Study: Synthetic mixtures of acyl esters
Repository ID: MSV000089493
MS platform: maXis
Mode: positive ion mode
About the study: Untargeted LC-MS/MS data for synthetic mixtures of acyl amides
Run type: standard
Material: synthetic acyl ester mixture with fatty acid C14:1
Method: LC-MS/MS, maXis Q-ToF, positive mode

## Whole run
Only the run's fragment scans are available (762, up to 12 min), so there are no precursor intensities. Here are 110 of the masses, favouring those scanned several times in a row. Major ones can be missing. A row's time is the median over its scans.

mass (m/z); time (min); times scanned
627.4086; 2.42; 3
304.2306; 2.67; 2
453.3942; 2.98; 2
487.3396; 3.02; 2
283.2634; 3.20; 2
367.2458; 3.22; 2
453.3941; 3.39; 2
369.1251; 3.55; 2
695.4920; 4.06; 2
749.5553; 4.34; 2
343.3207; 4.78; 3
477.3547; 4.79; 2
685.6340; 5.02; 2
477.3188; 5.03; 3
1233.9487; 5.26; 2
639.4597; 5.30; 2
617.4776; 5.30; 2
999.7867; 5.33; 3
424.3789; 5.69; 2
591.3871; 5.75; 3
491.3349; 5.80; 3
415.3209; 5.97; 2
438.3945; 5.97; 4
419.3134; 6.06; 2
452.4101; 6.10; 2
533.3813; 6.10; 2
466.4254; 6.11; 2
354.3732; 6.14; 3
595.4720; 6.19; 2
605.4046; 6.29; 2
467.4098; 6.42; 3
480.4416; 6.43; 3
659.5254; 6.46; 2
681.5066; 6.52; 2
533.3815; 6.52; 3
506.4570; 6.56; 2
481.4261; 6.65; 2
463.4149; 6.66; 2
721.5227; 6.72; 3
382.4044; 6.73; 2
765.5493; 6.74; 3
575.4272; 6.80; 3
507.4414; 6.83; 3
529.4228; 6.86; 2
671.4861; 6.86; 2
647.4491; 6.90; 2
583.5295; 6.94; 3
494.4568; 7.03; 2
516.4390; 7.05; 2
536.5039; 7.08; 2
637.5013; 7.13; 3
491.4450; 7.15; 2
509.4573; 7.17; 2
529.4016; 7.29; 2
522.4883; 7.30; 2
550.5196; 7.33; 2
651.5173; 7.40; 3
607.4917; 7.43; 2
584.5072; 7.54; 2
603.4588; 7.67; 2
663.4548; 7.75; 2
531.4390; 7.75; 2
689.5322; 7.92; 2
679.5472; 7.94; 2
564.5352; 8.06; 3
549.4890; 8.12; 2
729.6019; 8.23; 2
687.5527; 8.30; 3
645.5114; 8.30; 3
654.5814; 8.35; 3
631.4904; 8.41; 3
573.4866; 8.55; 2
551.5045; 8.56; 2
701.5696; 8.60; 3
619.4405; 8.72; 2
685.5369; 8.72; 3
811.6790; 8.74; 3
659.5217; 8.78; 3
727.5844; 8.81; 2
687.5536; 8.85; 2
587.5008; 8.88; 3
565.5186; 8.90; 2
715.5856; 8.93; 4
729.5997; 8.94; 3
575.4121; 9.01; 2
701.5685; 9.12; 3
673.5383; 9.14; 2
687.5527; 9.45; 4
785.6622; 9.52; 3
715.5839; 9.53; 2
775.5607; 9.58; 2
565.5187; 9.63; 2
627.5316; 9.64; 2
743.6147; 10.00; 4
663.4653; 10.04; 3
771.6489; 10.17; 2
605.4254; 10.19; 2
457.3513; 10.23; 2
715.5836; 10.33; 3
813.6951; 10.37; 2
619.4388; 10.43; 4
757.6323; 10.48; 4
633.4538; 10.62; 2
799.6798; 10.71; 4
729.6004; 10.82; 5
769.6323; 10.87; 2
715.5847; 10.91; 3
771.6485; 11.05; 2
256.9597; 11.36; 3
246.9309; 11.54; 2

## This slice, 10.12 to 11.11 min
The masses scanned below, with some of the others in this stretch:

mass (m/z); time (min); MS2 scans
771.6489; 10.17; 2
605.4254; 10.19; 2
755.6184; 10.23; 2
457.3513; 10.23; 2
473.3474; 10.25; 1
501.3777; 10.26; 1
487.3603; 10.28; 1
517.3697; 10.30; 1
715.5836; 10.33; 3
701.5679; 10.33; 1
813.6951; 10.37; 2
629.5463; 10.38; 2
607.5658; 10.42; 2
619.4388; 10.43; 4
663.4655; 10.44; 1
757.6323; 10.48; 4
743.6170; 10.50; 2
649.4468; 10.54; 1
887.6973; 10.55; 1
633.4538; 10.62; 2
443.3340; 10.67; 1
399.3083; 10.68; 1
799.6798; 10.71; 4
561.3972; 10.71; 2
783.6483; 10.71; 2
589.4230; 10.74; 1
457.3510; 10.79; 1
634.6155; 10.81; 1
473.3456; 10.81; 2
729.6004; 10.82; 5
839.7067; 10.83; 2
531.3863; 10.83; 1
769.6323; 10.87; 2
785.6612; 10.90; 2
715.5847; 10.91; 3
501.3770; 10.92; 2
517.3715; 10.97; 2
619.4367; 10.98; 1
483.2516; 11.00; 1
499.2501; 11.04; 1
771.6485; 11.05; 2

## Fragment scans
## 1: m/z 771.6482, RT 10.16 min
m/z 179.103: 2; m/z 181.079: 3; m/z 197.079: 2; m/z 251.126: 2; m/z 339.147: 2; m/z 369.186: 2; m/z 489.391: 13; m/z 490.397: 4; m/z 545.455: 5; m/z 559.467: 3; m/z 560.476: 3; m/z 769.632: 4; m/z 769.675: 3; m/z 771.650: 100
Best ion formula, uncertain: C49H87O6+. A better scan would help confirm this.

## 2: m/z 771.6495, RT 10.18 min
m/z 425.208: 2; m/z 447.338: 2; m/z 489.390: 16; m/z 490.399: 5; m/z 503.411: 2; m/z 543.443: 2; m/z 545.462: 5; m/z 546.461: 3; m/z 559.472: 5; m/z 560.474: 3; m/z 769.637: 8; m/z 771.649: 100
Best ion formula, uncertain: C49H87O6+.

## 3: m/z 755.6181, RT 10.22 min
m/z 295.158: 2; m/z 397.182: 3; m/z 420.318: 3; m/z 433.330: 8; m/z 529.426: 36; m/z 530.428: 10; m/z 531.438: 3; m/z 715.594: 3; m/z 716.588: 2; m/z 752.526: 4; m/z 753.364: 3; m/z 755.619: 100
Ion C48H83O6+, likely [M+H]+ of C48H82O6; structure open.
Peak assignments: 433.330: C27H45O4+; 529.426: C34H57O4+; 531.438: C34H59O4+; 755.619: C48H83O6+ (precursor)

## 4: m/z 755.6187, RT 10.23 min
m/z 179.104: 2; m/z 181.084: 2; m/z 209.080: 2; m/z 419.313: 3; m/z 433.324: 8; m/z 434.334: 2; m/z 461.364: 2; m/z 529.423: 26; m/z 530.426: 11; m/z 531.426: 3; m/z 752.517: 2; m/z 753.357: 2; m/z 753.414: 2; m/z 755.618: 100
Best ion formula, uncertain: C48H83O6+.
Peak assignments: 209.080: C11H13O4+; 529.423: C34H57O4+; 755.618: C48H83O6+ (precursor)

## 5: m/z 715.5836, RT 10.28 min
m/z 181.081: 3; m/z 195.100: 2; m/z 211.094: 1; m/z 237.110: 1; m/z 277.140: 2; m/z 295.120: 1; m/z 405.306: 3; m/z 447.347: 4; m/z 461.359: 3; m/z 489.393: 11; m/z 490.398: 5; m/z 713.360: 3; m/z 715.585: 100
Best ion formula, uncertain: C43H80NaO6+.
Peak assignments: 195.100: C11H15O3+; 211.094: C9H16NaO4+; 237.110: C11H18NaO4+; 277.140: C14H22NaO4+; 447.347: C28H47O4+; 461.359: C27H50NaO4+; 489.393: C31H53O4+; 715.585: C43H80NaO6+ (precursor)

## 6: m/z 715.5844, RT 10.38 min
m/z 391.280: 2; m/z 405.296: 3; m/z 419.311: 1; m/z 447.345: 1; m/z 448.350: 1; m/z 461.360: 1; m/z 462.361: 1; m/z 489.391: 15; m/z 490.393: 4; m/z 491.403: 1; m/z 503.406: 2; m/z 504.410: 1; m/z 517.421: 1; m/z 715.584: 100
Best ion formula, uncertain: C43H80NaO6+.
Peak assignments: 391.280: C22H40NaO4+; 405.296: C23H42NaO4+; 419.311: C24H44NaO4+; 447.345: C28H47O4+; 461.360: C27H50NaO4+; 503.406: C30H56NaO4+; 517.421: C31H58NaO4+; 715.584: C43H80NaO6+ (precursor)

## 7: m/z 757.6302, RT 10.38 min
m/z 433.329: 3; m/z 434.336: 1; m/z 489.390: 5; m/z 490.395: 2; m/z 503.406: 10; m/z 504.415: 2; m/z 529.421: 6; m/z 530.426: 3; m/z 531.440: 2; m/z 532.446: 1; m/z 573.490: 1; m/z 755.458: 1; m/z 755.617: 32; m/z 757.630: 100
Best ion formula, uncertain: C46H86NaO6+. A better scan would help confirm this.

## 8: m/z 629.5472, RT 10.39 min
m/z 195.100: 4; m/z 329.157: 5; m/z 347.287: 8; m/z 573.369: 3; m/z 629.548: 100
Best ion formula, uncertain: C39H74NaO4+. This ion alone may not settle the call.

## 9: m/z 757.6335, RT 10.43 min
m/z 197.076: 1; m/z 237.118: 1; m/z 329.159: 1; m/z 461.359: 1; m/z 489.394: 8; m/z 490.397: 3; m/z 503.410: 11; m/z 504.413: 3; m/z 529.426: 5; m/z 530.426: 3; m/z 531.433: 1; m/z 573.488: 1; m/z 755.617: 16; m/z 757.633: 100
Best ion formula, uncertain: C46H86NaO6+. A better scan would help confirm this.

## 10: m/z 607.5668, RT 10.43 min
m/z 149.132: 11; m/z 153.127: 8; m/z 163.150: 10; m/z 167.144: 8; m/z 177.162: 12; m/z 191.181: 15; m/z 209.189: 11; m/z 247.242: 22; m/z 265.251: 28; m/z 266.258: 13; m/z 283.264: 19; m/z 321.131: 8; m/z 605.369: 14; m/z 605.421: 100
The ion is C39H75O4+. A better scan would help confirm this.

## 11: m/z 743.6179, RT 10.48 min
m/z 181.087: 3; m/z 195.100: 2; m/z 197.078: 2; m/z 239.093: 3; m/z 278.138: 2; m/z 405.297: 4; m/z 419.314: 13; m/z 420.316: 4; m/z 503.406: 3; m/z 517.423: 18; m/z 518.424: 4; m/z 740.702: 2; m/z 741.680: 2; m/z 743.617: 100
Best ion formula, uncertain: C45H84NaO6+.
Peak assignments: 195.100: C11H15O3+; 197.078: C8H14NaO4+; 405.297: C23H42NaO4+; 503.406: C30H56NaO4+; 743.617: C45H84NaO6+ (precursor)

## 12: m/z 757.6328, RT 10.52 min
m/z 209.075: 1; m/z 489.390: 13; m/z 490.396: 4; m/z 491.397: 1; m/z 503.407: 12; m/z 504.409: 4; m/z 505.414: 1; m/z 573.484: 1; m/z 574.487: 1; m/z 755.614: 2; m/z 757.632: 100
Best ion formula, uncertain: C46H86NaO6+.
Peak assignments: 489.390: C29H54NaO4+; 757.632: C46H86NaO6+ (precursor)

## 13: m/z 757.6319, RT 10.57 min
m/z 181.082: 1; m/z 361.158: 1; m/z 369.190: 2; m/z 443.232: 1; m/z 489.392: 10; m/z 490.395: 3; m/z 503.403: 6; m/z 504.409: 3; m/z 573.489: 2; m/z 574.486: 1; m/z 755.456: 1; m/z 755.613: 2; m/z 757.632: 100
Best ion formula, uncertain: C46H86NaO6+. A better scan would help confirm this.

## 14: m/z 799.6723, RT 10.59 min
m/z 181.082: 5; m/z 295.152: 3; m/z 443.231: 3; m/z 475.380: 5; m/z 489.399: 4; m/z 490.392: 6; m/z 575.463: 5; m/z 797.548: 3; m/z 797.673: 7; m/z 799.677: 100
Best ion formula, uncertain: C49H90NaO6+. The selected precursor is its M+2 isotope peak.

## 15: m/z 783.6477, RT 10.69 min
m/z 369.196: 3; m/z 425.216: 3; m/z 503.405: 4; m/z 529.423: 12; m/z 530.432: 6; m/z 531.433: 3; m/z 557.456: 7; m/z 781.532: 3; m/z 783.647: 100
Ion C48H88NaO6+, likely [M+Na]+ of C48H88O6; structure open.
Peak assignments: 503.405: C30H56NaO4+; 529.423: C34H57O4+; 530.432: C34H58O4+•; 557.456: C36H61O4+; 783.647: C48H88NaO6+ (precursor)

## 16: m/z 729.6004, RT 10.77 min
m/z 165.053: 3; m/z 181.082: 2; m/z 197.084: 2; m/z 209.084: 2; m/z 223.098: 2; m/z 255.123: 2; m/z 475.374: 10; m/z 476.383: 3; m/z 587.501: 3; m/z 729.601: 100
Best ion formula, uncertain: C46H81O6+. A better scan would help confirm this.

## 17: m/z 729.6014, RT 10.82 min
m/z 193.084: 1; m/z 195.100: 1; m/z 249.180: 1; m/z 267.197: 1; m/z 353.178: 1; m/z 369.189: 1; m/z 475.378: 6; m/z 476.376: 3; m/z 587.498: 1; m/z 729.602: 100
Best ion formula, uncertain: C46H81O6+. A better scan would help confirm this.

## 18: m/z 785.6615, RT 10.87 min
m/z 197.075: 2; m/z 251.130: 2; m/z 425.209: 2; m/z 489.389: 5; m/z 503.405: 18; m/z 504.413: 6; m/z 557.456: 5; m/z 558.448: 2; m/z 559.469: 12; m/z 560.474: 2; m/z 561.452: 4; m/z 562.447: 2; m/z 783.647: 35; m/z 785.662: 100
Best ion formula, uncertain: C48H90NaO6+. A better scan would help confirm this.
Peak assignments: 489.389: C29H54NaO4+; 503.405: C30H56NaO4+; 561.452: C35H61O5+; 785.662: C48H90NaO6+ (precursor)

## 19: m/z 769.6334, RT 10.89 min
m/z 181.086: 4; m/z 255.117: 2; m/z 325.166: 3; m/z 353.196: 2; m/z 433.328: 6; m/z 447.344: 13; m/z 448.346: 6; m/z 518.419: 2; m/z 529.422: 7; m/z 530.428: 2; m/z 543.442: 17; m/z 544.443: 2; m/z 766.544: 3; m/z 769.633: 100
Best ion formula, uncertain: C49H85O6+. A better scan would help confirm this.

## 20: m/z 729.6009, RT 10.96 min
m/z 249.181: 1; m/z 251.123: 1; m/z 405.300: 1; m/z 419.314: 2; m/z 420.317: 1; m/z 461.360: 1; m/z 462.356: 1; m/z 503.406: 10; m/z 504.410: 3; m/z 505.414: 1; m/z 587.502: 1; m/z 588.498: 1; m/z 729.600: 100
Ion C44H82NaO6+, likely [M+Na]+ of C44H82O6; structure open.
Peak assignments: 405.300: C25H41O4+; 419.314: C26H43O4+; 503.406: C30H56NaO4+; 729.600: C44H82NaO6+ (precursor)

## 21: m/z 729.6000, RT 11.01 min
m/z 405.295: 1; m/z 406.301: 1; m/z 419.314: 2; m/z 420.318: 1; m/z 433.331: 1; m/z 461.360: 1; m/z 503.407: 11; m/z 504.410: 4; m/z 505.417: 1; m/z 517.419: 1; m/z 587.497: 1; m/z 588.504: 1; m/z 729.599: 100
Ion C44H82NaO6+, likely [M+Na]+ of C44H82O6; structure open.
Peak assignments: 405.295: C23H42NaO4+; 419.314: C26H43O4+; 433.331: C27H45O4+; 461.360: C27H50NaO4+; 729.599: C44H82NaO6+ (precursor)

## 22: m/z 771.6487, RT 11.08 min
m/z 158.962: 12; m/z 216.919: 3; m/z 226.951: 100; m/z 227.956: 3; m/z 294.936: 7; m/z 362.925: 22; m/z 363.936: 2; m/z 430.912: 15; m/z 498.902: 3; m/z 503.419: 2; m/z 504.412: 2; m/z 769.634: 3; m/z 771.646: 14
Best ion formula, uncertain: C47H88NaO6+. A better scan would help confirm this. Much of the strong signal is not assigned to this ion.

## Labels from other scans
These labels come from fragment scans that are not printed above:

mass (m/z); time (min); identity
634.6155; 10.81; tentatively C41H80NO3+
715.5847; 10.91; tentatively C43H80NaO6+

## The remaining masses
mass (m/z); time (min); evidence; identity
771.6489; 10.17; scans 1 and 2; tentatively C49H87O6+
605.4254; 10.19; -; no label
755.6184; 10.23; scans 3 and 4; probably C48H82O6 [M+H]+
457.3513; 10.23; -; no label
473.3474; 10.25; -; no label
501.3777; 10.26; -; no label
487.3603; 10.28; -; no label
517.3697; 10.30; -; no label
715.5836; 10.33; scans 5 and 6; tentatively C43H80NaO6+
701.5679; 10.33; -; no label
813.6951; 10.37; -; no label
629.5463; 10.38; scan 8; tentatively C39H74NaO4+
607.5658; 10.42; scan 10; probably C39H75O4+
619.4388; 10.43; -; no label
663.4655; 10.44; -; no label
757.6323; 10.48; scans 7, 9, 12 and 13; tentatively C46H86NaO6+
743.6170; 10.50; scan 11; tentatively C45H84NaO6+
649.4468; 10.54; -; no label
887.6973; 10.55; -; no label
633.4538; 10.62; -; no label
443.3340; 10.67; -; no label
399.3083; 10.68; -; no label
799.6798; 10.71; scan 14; perhaps an isotope peak of C49H90NaO6+
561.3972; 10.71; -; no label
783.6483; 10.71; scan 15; probably C48H88O6 [M+Na]+
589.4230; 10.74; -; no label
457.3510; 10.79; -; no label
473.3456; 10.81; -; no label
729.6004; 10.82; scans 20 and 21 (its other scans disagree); probably C44H82O6 [M+Na]+
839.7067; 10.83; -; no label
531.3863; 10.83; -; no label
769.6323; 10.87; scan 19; tentatively C49H85O6+
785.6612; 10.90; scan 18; tentatively C48H90NaO6+
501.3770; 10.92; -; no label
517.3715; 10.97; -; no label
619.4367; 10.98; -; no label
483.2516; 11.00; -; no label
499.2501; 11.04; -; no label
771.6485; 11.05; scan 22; tentatively C47H88NaO6+ (the spectrum may be mixed)